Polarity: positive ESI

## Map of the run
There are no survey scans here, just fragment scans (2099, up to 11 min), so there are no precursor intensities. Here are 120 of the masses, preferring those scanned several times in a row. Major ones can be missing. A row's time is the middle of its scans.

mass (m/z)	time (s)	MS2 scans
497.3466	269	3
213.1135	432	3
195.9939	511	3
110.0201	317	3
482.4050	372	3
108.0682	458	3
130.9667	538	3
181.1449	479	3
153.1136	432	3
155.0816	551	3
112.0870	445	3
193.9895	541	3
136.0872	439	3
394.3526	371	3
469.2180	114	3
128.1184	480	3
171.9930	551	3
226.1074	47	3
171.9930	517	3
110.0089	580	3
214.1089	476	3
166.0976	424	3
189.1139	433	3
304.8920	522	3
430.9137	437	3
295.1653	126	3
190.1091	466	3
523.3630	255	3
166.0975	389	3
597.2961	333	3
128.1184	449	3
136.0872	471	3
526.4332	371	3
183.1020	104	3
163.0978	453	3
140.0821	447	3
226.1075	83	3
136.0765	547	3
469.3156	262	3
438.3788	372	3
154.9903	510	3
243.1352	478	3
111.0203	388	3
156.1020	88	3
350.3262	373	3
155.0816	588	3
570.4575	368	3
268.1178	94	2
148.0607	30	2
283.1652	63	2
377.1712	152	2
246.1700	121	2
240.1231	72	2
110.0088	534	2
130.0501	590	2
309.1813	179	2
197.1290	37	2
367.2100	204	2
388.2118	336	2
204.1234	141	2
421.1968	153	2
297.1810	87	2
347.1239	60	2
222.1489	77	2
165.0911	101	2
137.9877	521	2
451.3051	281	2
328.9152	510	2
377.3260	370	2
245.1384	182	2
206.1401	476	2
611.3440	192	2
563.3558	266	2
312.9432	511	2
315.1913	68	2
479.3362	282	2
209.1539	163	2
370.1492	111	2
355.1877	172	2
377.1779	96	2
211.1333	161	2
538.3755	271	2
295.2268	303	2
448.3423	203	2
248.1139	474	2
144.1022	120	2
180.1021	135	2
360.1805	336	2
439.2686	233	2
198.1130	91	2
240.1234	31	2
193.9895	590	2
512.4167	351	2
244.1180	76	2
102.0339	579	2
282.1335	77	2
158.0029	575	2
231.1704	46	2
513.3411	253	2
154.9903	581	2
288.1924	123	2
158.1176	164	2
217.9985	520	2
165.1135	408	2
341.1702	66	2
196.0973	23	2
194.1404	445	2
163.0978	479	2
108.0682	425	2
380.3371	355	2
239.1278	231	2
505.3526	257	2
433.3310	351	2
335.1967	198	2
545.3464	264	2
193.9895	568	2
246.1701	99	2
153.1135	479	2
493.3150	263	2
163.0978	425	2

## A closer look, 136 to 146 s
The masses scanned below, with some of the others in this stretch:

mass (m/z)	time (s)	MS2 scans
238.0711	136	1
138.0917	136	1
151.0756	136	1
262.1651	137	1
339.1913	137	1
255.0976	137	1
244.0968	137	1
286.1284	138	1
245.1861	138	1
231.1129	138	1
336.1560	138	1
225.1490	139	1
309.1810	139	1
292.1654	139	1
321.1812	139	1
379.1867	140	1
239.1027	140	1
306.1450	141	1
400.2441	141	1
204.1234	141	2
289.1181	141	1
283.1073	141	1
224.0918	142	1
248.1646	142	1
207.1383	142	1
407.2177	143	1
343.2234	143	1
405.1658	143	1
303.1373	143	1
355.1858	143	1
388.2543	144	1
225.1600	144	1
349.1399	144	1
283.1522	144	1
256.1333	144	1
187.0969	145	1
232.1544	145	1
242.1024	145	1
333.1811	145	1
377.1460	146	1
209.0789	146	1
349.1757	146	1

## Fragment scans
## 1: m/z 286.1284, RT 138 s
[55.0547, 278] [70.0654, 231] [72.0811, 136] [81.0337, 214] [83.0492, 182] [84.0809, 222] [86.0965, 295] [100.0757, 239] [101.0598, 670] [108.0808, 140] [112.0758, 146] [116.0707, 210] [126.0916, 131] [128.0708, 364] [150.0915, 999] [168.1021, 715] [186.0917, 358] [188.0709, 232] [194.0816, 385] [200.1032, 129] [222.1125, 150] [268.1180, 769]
The ion is C13H20NO6+. Confidence 0.99.
Annotated peaks: m/z 55.0547 C4H7+ | m/z 70.0654 C4H8N+ | m/z 72.0811 C4H10N+ | m/z 81.0337 C5H5O+ | m/z 83.0492 C5H7O+ | m/z 84.0809 C5H10N+ | m/z 86.0965 C5H12N+ | m/z 100.0757 C5H10NO+ loss of C8H10O5 | m/z 101.0598 C5H9O2+ loss of C8H11NO4 | m/z 108.0808 C7H10N+ loss of C6H10O6 | m/z 112.0758 C6H10NO+ loss of C7H10O5 | m/z 116.0707 C5H10NO2+ loss of C8H10O4 | m/z 126.0916 C7H12NO+ loss of C6H8O5 | m/z 128.0708 C6H10NO2+ loss of C7H10O4 | m/z 150.0915 C9H12NO+ loss of C4H8O5 | m/z 168.1021 C9H14NO2+ loss of C4H6O4 | m/z 186.0917 C12H12NO+ | m/z 188.0709 C11H10NO2+ | m/z 194.0816 C10H12NO3+ loss of C3H8O3 | m/z 222.1125 C12H16NO3+ loss of CH2O2 + H2O | m/z 268.1180 C13H18NO5+ loss of H2O

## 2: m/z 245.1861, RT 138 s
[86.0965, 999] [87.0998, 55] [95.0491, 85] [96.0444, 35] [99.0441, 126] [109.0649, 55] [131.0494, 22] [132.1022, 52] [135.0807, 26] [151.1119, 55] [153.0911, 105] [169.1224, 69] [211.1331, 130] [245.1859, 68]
Likely formula C12H24N2O3 ([M+H]+, ion C12H25N2O3+). Confidence 0.99. Likely class: Carboxylic acids and derivatives.
Annotated peaks: m/z 86.0965 C5H12N+ loss of C7H13NO3 | m/z 95.0491 C6H7O+ | m/z 99.0441 C5H7O2+ loss of C7H18N2O | m/z 109.0649 C7H9O+ | m/z 132.1022 C6H14NO2+ loss of C6H11NO | m/z 151.1119 C10H15O+ | m/z 153.0911 C9H13O2+ | m/z 169.1224 C10H17O2+ loss of C2H8N2O | m/z 245.1859 C12H25N2O3+ (precursor)
Possible structures for C12H24N2O3 [M+H]+ (probability): H-Leu-Ile-OH, CCC(C)C(NC(=O)C(N)CC(C)C)C(=O)O (0.06) | Leucylleucine, CC(C)CC(N)C(=O)NC(CC(C)C)C(=O)O (0.05) | something else (0.89)

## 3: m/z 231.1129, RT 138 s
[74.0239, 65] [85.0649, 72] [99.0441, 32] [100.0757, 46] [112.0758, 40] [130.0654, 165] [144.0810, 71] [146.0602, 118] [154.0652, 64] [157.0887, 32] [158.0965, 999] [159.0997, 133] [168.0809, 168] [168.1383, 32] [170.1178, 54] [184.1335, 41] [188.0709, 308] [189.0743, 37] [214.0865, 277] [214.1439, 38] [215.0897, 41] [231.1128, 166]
Putatively Tetrahydroharman-3-carboxylic acid (C13H14N2O2, [M+H]+): CC1NC(C(=O)O)Cc2c1[nH]c1ccccc21 Regioisomers cannot be ruled out by MS2. Class: Alkaloids and derivatives / Harmala alkaloids.
Annotated peaks: m/z 74.0239 C2H4NO2+ loss of C11H11N | m/z 130.0654 C9H8N+ indolylmethyl (quinolinium) | m/z 144.0810 C10H10N+ loss of C3H5NO2 | m/z 146.0602 C9H8NO+ loss of C4H7NO | m/z 154.0652 C11H8N+ loss of C2H7NO2 | m/z 158.0965 C11H12N+ loss of C2H3NO2 | m/z 168.0809 C12H10N+ loss of CH5NO2 | m/z 188.0709 C11H10NO2+ loss of C2H5N | m/z 214.0865 C13H12NO2+ loss of NH3 | m/z 231.1128 C13H15N2O2+ (precursor)

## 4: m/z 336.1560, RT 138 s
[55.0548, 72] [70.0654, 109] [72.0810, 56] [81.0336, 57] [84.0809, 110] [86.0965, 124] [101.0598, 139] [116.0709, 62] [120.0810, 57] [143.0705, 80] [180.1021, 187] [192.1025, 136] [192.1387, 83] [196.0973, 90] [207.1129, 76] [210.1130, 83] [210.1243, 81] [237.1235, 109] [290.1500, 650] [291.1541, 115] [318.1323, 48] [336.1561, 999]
Best formula C16H21N3O5 as [M+H]+; not identified further.
Annotated peaks: m/z 55.0548 C4H7+ | m/z 70.0654 C4H8N+ | m/z 72.0810 C4H10N+ | m/z 81.0336 C5H5O+ | m/z 84.0809 C5H10N+ | m/z 86.0965 C5H12N+ | m/z 101.0598 C5H9O2+ | m/z 116.0709 C5H10NO2+ | m/z 120.0810 C8H10N+ | m/z 143.0705 C7H11O3+ loss of C9H11N3O2 | m/z 180.1021 C10H14NO2+ loss of C6H8N2O3 | m/z 192.1025 C11H14NO2+ loss of C5H8N2O3 | m/z 192.1387 C12H18NO+ loss of C4H4N2O4 | m/z 196.0973 C10H14NO3+ loss of C6H8N2O2 | m/z 207.1129 C11H15N2O2+ loss of C5H7NO3 | m/z 210.1130 C11H16NO3+ loss of C5H6N2O2 | m/z 210.1243 C10H16N3O2+ loss of C6H6O3 | m/z 237.1235 C12H17N2O3+ loss of C4H5NO2 | m/z 290.1500 C15H20N3O3+ loss of CH2O2 | m/z 336.1561 C16H22N3O5+ (precursor)

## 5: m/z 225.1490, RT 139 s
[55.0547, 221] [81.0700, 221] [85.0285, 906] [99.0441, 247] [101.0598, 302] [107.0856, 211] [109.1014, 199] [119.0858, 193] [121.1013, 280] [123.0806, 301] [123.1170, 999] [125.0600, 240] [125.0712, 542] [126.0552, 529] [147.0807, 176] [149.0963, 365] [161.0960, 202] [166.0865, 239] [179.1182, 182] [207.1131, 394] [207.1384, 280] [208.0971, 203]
Likely formula C13H20O3 ([M+H]+, ion C13H21O3+). Confidence 0.97.
Annotated peaks: m/z 55.0547 C4H7+ loss of C9H14O3 | m/z 81.0700 C6H9+ loss of C7H12O3 | m/z 85.0285 C4H5O2+ loss of C9H16O | m/z 99.0441 C5H7O2+ loss of C8H14O | m/z 101.0598 C5H9O2+ loss of C8H12O | m/z 107.0856 C8H11+ loss of C5H10O3 | m/z 109.1014 C8H13+ loss of C5H8O3 | m/z 119.0858 C9H11+ loss of C4H10O3 | m/z 121.1013 C9H13+ loss of C4H8O3 | m/z 123.0806 C8H11O+ loss of C5H10O2 | m/z 123.1170 C9H15+ loss of C4H6O3 | m/z 125.0600 C7H9O2+ loss of C6H12O | m/z 147.0807 C10H11O+ | m/z 149.0963 C10H13O+ loss of C3H8O2 | m/z 161.0960 C11H13O+ | m/z 207.1384 C13H19O2+ loss of H2O

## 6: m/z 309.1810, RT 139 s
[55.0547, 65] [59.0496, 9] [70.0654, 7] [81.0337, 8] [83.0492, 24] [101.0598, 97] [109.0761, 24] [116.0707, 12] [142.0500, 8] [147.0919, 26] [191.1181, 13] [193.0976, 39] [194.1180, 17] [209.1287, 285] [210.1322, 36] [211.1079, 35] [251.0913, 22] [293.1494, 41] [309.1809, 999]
Tentative composition C16H25N2O4+. Confidence 0.58.
Annotated peaks: m/z 55.0547 C4H7+ | m/z 83.0492 C5H7O+ | m/z 101.0598 C5H9O2+ | m/z 109.0761 C6H9N2+ | m/z 116.0707 C5H10NO2+ loss of C11H15NO2 | m/z 147.0919 C9H11N2+ loss of C7H14O4 | m/z 191.1181 C11H15N2O+ loss of C5H10O3 | m/z 193.0976 C10H13N2O2+ loss of C6H12O2 | m/z 194.1180 C11H16NO2+ loss of C5H9NO2 | m/z 209.1287 C11H17N2O2+ loss of C5H8O2 | m/z 211.1079 C10H15N2O3+ loss of C6H10O | m/z 293.1494 C15H21N2O4+ loss of CH4 | m/z 309.1809 C16H25N2O4+ (precursor)

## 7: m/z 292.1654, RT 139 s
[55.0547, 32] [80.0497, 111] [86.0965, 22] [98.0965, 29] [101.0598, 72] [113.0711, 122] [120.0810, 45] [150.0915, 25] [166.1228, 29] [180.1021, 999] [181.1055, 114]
Tentative composition C15H22N3O3+. Confidence 0.68.
Annotated peaks: m/z 80.0497 C5H6N+ | m/z 101.0598 C5H9O2+ loss of C10H13N3O | m/z 113.0711 C5H9N2O+ loss of C10H13NO2 | m/z 120.0810 C8H10N+ loss of C7H12N2O3 | m/z 180.1021 C10H14NO2+ loss of C5H8N2O

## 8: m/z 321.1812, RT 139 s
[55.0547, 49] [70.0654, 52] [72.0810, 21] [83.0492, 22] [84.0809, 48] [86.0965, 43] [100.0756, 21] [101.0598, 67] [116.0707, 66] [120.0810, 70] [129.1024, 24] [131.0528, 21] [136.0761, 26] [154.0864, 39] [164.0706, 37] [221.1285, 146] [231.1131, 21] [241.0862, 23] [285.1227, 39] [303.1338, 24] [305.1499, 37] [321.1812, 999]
Tentative composition C17H25N2O4+. This ion alone may not settle the call. Confidence 0.81.
Annotated peaks: m/z 55.0547 C4H7+ | m/z 70.0654 C4H8N+ | m/z 72.0810 C4H10N+ | m/z 83.0492 C5H7O+ | m/z 84.0809 C5H10N+ | m/z 86.0965 C5H12N+ | m/z 100.0756 C5H10NO+ | m/z 101.0598 C5H9O2+ | m/z 116.0707 C5H10NO2+ | m/z 120.0810 C8H10N+ | m/z 129.1024 C6H13N2O+ loss of C11H12O3 | m/z 136.0761 C8H10NO+ loss of C9H15NO3 | m/z 154.0864 C8H12NO2+ loss of C9H13NO2 | m/z 164.0706 C9H10NO2+ loss of C8H15NO2 | m/z 221.1285 C12H17N2O2+ loss of C5H8O2 | m/z 231.1131 C13H15N2O2+ loss of C4H10O2 | m/z 305.1499 C16H21N2O4+ loss of CH4 | m/z 321.1812 C17H25N2O4+ (precursor)

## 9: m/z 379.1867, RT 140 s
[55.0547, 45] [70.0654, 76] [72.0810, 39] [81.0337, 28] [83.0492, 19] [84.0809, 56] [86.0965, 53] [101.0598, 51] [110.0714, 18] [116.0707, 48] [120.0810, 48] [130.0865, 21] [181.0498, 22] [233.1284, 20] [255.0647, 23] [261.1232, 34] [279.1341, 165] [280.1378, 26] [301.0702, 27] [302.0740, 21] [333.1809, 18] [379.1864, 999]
Tentative composition C19H27N2O6+. Confidence 0.63.
Annotated peaks: m/z 55.0547 C4H7+ | m/z 70.0654 C4H8N+ | m/z 72.0810 C4H10N+ | m/z 81.0337 C5H5O+ | m/z 83.0492 C5H7O+ | m/z 84.0809 C5H10N+ | m/z 86.0965 C5H12N+ | m/z 101.0598 C5H9O2+ | m/z 116.0707 C5H10NO2+ | m/z 120.0810 C8H10N+ | m/z 130.0865 C6H12NO2+ | m/z 181.0498 C9H9O4+ loss of C10H18N2O2 | m/z 233.1284 C13H17N2O2+ loss of C6H10O4 | m/z 261.1232 C14H17N2O3+ loss of C5H10O3 | m/z 279.1341 C14H19N2O4+ loss of C5H8O2 | m/z 333.1809 C18H25N2O4+ loss of CH2O2 | m/z 379.1864 C19H27N2O6+ (precursor)
Possible structures for C19H26N2O6 [M+H]+ (probability): CC(C)(C)OC(=O)NC(Cc1ccc(O)cc1)C(=O)N1CCCC1C(=O)O (0.21) | something else (0.79)

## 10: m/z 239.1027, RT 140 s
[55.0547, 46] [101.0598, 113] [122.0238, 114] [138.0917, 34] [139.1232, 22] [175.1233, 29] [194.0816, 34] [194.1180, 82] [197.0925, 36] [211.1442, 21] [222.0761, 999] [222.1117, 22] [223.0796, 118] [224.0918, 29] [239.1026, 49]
The ion is C11H15N2O4+. Confidence 0.97.
Annotated peaks: m/z 55.0547 C4H7+ loss of C7H8N2O4 | m/z 101.0598 C5H9O2+ loss of C6H6N2O2 | m/z 122.0238 C6H4NO2+ loss of C5H11NO2 | m/z 222.0761 C11H12NO4+ loss of NH3 | m/z 239.1026 C11H15N2O4+ (precursor)

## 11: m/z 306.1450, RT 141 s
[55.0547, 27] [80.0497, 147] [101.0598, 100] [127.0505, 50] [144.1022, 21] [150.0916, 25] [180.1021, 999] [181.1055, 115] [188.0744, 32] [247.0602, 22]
Tentative composition C15H20N3O4+. Confidence 0.59.
Annotated peaks: m/z 80.0497 C5H6N+ | m/z 101.0598 C5H9O2+ | m/z 127.0505 C5H7N2O2+ loss of C10H13NO2 | m/z 180.1021 C10H14NO2+ loss of C5H6N2O2
Possible structures for C15H19N3O4 [M+H]+ (probability): Cc1cn(C2CC(Cn3cccc3)C(CO)O2)c(=O)[nH]c1=O (in silico) (0.12) | something else (0.88)

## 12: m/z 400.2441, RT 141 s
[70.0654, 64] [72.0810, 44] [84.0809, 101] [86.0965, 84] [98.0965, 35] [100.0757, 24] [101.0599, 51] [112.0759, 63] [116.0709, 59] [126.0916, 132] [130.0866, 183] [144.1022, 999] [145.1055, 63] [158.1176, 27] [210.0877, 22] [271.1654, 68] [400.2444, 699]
Tentative composition C19H34N3O6+. Confidence 0.58.
Annotated peaks: m/z 70.0654 C4H8N+ | m/z 72.0810 C4H10N+ | m/z 84.0809 C5H10N+ | m/z 86.0965 C5H12N+ | m/z 101.0599 C5H9O2+ | m/z 112.0759 C6H10NO+ | m/z 116.0709 C5H10NO2+ | m/z 126.0916 C7H12NO+ | m/z 130.0866 C6H12NO2+ | m/z 144.1022 C7H14NO2+ | m/z 271.1654 C13H23N2O4+ loss of C6H11NO2 | m/z 400.2444 C19H34N3O6+ (precursor)

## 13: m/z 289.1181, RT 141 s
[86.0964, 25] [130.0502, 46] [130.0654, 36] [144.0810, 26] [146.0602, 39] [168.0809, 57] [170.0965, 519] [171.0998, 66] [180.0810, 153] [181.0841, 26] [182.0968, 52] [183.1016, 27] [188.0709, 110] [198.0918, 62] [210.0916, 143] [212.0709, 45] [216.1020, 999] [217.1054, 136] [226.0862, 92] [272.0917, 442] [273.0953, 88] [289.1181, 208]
Tentatively O=C(O)CCC1NC(C(=O)O)Cc2c1[nH]c1ccccc21 (C15H16N2O4, [M+H]+). Confidence 0.57. Likely class: Harmala alkaloids.
Annotated peaks: m/z 130.0502 C5H8NO3+ loss of C10H9NO | m/z 168.0809 C12H10N+ loss of C3H7NO4 | m/z 170.0965 C12H12N+ loss of C3H5NO4 | m/z 180.0810 C13H10N+ loss of C2H7NO4 | m/z 182.0968 C13H12N+ loss of C2H5NO4 | m/z 188.0709 C11H10NO2+ loss of C4H7NO2 | m/z 198.0918 C13H12NO+ loss of C2H5NO3 | m/z 210.0916 C14H12NO+ loss of CH5NO3 | m/z 212.0709 C13H10NO2+ loss of C2H7NO2 | m/z 216.1020 C13H14NO2+ loss of C2H3NO2 | m/z 226.0862 C14H12NO2+ loss of CH5NO2 | m/z 272.0917 C15H14NO4+ loss of NH3 | m/z 289.1181 C15H17N2O4+ (precursor)
Possible structures for C15H16N2O4 [M+H]+ (probability): O=C(O)CCC1NC(C(=O)O)Cc2c1[nH]c1ccccc21 (0.57) | O=C(O)CCC1(C(=O)O)NCCc2c1[nH]c1ccccc21 (0.04) | something else (0.39)

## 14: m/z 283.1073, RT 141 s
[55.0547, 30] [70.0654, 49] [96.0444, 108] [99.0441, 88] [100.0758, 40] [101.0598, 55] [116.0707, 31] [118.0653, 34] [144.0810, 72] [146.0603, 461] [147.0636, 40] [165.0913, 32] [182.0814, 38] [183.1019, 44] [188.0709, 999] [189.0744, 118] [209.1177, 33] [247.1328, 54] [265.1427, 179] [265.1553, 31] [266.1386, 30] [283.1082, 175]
Tentative composition C16H15N2O3+. A better scan would help confirm this. Confidence 0.89.
Annotated peaks: m/z 70.0654 C4H8N+ | m/z 96.0444 C5H6NO+ loss of C11H9NO2 | m/z 99.0441 C5H7O2+ loss of C11H8N2O | m/z 101.0598 C5H9O2+ loss of C11H6N2O | m/z 144.0810 C10H10N+ loss of C6H5NO3 | m/z 146.0603 C9H8NO+ loss of C7H7NO2 | m/z 188.0709 C11H10NO2+ loss of C5H5NO | m/z 283.1082 C16H15N2O3+ (precursor)
Possible structures for C16H15N2O3 [M]+ (probability): O=C(O)C(Cc1c[nH]c2ccccc12)[n+]1cccc(O)c1 (in silico) (0.18) | something else (0.82)

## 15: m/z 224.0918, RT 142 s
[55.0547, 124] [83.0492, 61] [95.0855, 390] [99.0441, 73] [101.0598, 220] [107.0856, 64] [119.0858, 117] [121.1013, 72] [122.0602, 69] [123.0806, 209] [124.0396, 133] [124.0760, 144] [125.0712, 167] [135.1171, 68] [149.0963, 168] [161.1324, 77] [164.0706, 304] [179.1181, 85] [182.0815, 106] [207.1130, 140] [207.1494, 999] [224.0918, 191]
Likely formula C11H13NO4 ([M+H]+, ion C11H14NO4+). Confidence 0.78.
Annotated peaks: m/z 55.0547 C4H7+ loss of C7H7NO4 | m/z 83.0492 C5H7O+ loss of C6H7NO3 | m/z 95.0855 C7H11+ loss of C4H3NO4 | m/z 99.0441 C5H7O2+ loss of C6H7NO2 | m/z 101.0598 C5H9O2+ loss of C6H5NO2 | m/z 107.0856 C8H11+ loss of C3H3NO4 | m/z 119.0858 C9H11+ loss of C2H3NO4 | m/z 121.1013 C9H13+ loss of C2HNO4 | m/z 122.0602 C7H8NO+ loss of C4H6O3 | m/z 123.0806 C8H11O+ loss of C3H3NO3 | m/z 124.0396 C6H6NO2+ loss of C5H8O2 | m/z 124.0760 C7H10NO+ loss of C4H4O3 | m/z 149.0963 C10H13O+ loss of CHNO3 | m/z 164.0706 C9H10NO2+ loss of C2H4O2 | m/z 182.0815 C9H12NO3+ loss of C2H2O | m/z 224.0918 C11H14NO4+ (precursor)

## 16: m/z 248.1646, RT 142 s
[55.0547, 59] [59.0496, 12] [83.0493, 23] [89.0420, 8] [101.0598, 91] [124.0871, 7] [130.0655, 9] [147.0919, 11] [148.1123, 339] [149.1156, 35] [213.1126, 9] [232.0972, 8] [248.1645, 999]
The ion is C15H22NO2+. Confidence 1.00.
Annotated peaks: m/z 55.0547 C4H7+ loss of C11H15NO2 | m/z 83.0493 C5H7O+ loss of C10H15NO | m/z 101.0598 C5H9O2+ loss of C10H13N | m/z 148.1123 C10H14N+ loss of C5H8O2 | m/z 248.1645 C15H22NO2+ (precursor)

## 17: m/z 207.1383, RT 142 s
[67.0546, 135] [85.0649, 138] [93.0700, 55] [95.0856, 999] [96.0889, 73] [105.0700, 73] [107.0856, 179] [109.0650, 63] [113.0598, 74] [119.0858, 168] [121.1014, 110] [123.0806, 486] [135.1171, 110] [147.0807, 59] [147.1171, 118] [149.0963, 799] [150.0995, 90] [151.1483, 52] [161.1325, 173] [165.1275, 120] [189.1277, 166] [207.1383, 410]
Elutes with scan 5, and the two masses fit one molecule, C13H20O3, as [M+H]+ there and [M+H-H2O]+ here. So this ion is probably C13H19O2+.
Annotated peaks: m/z 67.0546 C5H7+ loss of C8H12O2 | m/z 85.0649 C5H9O+ loss of C8H10O | m/z 93.0700 C7H9+ loss of C6H10O2 | m/z 95.0856 C7H11+ loss of C6H8O2 | m/z 105.0700 C8H9+ loss of C5H10O2 | m/z 107.0856 C8H11+ loss of C5H8O2 | m/z 109.0650 C7H9O+ loss of C6H10O | m/z 113.0598 C6H9O2+ loss of C7H10 | m/z 119.0858 C9H11+ loss of C4H8O2 | m/z 121.1014 C9H13+ loss of C4H6O2 | m/z 123.0806 C8H11O+ loss of C5H8O | m/z 135.1171 C10H15+ loss of C3H4O2 | m/z 147.0807 C10H11O+ loss of C3H8O | m/z 147.1171 C11H15+ loss of C2H4O2 | m/z 149.0963 C10H13O+ loss of C3H6O | m/z 151.1483 C11H19+ loss of C2O2 | m/z 161.1325 C12H17+ loss of CH2O2 | m/z 165.1275 C11H17O+ loss of C2H2O | m/z 189.1277 C13H17O+ loss of H2O | m/z 207.1383 C13H19O2+ (precursor)

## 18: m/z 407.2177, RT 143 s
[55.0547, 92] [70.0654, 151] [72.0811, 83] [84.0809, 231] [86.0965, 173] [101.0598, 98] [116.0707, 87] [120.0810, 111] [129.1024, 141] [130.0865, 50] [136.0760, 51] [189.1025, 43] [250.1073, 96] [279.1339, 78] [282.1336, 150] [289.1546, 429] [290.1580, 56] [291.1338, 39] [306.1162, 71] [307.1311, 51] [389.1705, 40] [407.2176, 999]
Ranked ion formulas (unconfirmed): C21H31N2O6+ 0.87. Top candidate: [M+H]+ of C21H30N2O6. Under C21H31N2O6+: fragments: 291.1338 C15H19N2O4+, 289.1546 C16H21N2O3+, 282.1336 C14H20NO5+, 279.1339 C14H19N2O4+, 250.1073 C13H16NO4+, 189.1025 C11H13N2O+, 136.0760 C8H10NO+, 130.0865 C6H12NO2+, 129.1024 C6H13N2O+, 120.0810 C8H10N+, 116.0707 C5H10NO2+, 101.0598 C5H9O2+, 86.0965 C5H12N+, 84.0809 C5H10N+, 72.0811 C4H10N+, 70.0654 C4H8N+, 55.0547 C4H7+.

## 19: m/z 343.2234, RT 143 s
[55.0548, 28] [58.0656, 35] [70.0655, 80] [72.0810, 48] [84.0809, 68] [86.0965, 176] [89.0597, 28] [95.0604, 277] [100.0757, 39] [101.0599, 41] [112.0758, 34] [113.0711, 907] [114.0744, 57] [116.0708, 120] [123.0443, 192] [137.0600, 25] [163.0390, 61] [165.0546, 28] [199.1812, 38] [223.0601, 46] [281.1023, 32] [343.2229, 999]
Ranked ion formulas (unconfirmed): C17H31N2O5+ 0.89. Top candidate: [M+H]+ of C17H30N2O5. Under C17H31N2O5+: assigned product ions: 199.1812 C11H23N2O+, 163.0390 C9H7O3+, 123.0443 C7H7O2+, 116.0708 C5H10NO2+, 113.0711 C5H9N2O+, 101.0599 C5H9O2+, 100.0757 C5H10NO+, 95.0604 C5H7N2+, 86.0965 C5H12N+, 84.0809 C5H10N+, 72.0810 C4H10N+, 70.0655 C4H8N+.

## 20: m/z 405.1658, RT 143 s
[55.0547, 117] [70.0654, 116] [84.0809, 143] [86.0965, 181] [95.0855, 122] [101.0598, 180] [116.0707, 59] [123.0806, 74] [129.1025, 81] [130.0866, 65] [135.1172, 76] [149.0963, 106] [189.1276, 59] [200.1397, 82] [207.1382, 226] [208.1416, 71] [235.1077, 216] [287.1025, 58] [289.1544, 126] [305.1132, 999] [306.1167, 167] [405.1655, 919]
Ranked ion formulas (unconfirmed): C20H25N2O7+ 0.70. Top candidate: [M+H]+ of C20H24N2O7. Under C20H25N2O7+: assigned product ions: 305.1132 C15H17N2O5+, 289.1544 C16H21N2O3+, 287.1025 C15H15N2O4+, 235.1077 C12H15N2O3+, 207.1382 C13H19O2+, 189.1276 C13H17O+, 149.0963 C10H13O+, 135.1172 C10H15+, 130.0866 C6H12NO2+, 129.1025 C6H13N2O+, 123.0806 C8H11O+, 116.0707 C5H10NO2+, 101.0598 C5H9O2+, 95.0855 C7H11+, 86.0965 C5H12N+, 84.0809 C5H10N+, 70.0654 C4H8N+, 55.0547 C4H7+.

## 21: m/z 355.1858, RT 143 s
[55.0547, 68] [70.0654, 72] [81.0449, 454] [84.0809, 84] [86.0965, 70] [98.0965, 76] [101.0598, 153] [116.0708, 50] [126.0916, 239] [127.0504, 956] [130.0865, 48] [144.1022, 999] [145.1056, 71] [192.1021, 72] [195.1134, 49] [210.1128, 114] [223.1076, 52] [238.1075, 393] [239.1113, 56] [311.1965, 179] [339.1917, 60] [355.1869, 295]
Tentative composition C17H27N2O6+. Confidence 0.59.
Annotated peaks: m/z 55.0547 C4H7+ | m/z 70.0654 C4H8N+ | m/z 81.0449 C4H5N2+ | m/z 84.0809 C5H10N+ | m/z 86.0965 C5H12N+ | m/z 98.0965 C6H12N+ | m/z 101.0598 C5H9O2+ | m/z 116.0708 C5H10NO2+ | m/z 126.0916 C7H12NO+ | m/z 127.0504 C5H7N2O2+ | m/z 130.0865 C6H12NO2+ | m/z 144.1022 C7H14NO2+ | m/z 192.1021 C11H14NO2+ loss of C6H13NO4 | m/z 195.1134 C10H15N2O2+ loss of C7H12O4 | m/z 210.1128 C11H16NO3+ loss of C6H11NO3 | m/z 223.1076 C11H15N2O3+ loss of C6H12O3 | m/z 238.1075 C12H16NO4+ loss of C5H11NO2 | m/z 311.1965 C16H27N2O4+ loss of CO2 | m/z 355.1869 C17H27N2O6+ (precursor)

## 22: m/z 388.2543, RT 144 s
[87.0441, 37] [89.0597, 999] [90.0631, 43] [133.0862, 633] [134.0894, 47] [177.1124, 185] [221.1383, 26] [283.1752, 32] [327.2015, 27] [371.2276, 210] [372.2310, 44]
Octaethylene glycol, OCCOCCOCCOCCOCCOCCOCCOCCO; C16H34O9, [M+NH4]+. No standard was run. Confidence 0.90. Likely class: Organooxygen compounds.
Annotated peaks: m/z 89.0597 C4H9O2+ (piece *CCOCCO) | m/z 133.0862 C6H13O3+ (piece *CCOCCOCCO) | m/z 177.1124 C8H17O4+ (piece *CCOCCOCCOCCO) | m/z 371.2276 C16H35O9+ loss of NH3
Possible structures for C16H34O9 [M+NH4]+ (probability): Octaethylene glycol, OCCOCCOCCOCCOCCOCCOCCOCCO (0.90) | something else (0.10)

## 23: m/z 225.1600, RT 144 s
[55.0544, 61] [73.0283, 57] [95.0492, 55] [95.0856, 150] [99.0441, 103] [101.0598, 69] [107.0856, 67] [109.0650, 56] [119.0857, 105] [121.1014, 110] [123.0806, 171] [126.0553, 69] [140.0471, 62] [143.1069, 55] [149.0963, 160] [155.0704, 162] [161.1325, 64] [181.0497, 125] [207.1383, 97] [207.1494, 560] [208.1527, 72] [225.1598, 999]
Tentative composition C12H21N2O2+. Confidence 0.90.
Annotated peaks: m/z 55.0544 C4H7+ loss of C8H14N2O2 | m/z 73.0283 C3H5O2+ loss of C9H16N2 | m/z 95.0492 C6H7O+ loss of C6H14N2O | m/z 95.0856 C7H11+ loss of C5H10N2O2 | m/z 99.0441 C5H7O2+ loss of C7H14N2 | m/z 101.0598 C5H9O2+ loss of C7H12N2 | m/z 107.0856 C8H11+ loss of C4H10N2O2 | m/z 109.0650 C7H9O+ loss of C5H12N2O | m/z 119.0857 C9H11+ loss of C3H10N2O2 | m/z 121.1014 C9H13+ loss of C3H8N2O2 | m/z 123.0806 C8H11O+ loss of C4H10N2O | m/z 126.0553 C6H8NO2+ loss of C6H13N | m/z 143.1069 C8H15O2+ loss of C4H6N2 | m/z 149.0963 C10H13O+ loss of C2H8N2O | m/z 207.1494 C12H19N2O+ loss of H2O | m/z 225.1598 C12H21N2O2+ (precursor)

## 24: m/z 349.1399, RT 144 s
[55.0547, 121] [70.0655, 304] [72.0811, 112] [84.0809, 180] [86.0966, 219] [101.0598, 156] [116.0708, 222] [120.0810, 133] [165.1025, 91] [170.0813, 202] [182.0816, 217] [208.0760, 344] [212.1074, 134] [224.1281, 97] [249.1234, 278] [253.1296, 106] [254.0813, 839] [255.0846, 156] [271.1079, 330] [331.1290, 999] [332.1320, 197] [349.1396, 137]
Level 4: C17H20N2O6 | [M+H]+.
Annotated peaks: m/z 55.0547 C4H7+ | m/z 70.0655 C4H8N+ | m/z 72.0811 C4H10N+ | m/z 84.0809 C5H10N+ | m/z 86.0966 C5H12N+ | m/z 101.0598 C5H9O2+ | m/z 116.0708 C5H10NO2+ | m/z 120.0810 C8H10N+ | m/z 165.1025 C9H13N2O+ loss of C8H8O5 | m/z 170.0813 C8H12NO3+ loss of C9H9NO3 | m/z 182.0816 C9H12NO3+ loss of C8H9NO3 | m/z 208.0760 C14H10NO+ | m/z 212.1074 C14H14NO+ loss of C3H7NO5 | m/z 224.1281 C12H18NO3+ loss of C5H3NO3 | m/z 249.1234 C13H17N2O3+ loss of C4H4O3 | m/z 254.0813 C15H12NO3+ | m/z 271.1079 C15H15N2O3+ loss of C2H6O3 | m/z 331.1290 C17H19N2O5+ loss of H2O | m/z 349.1396 C17H21N2O6+ (precursor)

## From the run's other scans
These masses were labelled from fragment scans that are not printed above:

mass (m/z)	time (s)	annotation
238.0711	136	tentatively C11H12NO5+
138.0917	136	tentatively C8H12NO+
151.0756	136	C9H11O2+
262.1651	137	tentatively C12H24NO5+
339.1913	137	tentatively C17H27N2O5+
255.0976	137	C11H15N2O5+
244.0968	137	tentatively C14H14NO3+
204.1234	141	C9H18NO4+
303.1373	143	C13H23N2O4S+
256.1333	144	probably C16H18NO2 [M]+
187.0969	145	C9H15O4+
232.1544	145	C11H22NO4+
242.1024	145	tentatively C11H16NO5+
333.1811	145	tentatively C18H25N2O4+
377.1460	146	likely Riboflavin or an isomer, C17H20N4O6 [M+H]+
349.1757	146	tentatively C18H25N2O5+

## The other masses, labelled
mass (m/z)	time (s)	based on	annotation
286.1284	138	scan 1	C13H20NO6+
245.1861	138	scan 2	probably C12H24N2O3 [M+H]+
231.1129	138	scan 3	putatively Tetrahydroharman-3-carboxylic acid, C13H14N2O2 [M+H]+
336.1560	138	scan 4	probably C16H21N3O5 [M+H]+
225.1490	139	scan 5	probably C13H20O3 [M+H]+
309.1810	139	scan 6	tentatively C16H25N2O4+
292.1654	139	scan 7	tentatively C15H22N3O3+
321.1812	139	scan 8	tentatively C17H25N2O4+
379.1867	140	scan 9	tentatively C19H27N2O6+
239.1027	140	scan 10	C11H15N2O4+
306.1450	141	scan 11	tentatively C15H20N3O4+
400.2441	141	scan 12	tentatively C19H34N3O6+
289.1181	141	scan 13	tentatively O=C(O)CCC1NC(C(=O)O)Cc2c1[nH]c1ccccc21, C15H16N2O4 [M+H]+
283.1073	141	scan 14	tentatively C16H15N2O3+
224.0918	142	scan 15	probably C11H13NO4 [M+H]+
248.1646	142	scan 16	C15H22NO2+
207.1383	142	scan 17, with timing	probably [M+H-H2O]+ of the molecule that gives 225.1490 (C13H20O3)
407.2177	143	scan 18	no label
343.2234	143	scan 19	no label
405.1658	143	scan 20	no label
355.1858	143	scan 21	tentatively C17H27N2O6+
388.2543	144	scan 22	Octaethylene glycol, C16H34O9 [M+NH4]+, usually a lab contaminant
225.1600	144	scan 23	tentatively C12H21N2O2+
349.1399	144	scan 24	probably C17H20N2O6 [M+H]+
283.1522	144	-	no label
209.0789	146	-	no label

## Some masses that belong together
- At 139 s, 2 masses probably come from one molecule, C13H20O3: 225.1490 [M+H]+ and 207.1383 [M+H-H2O]+.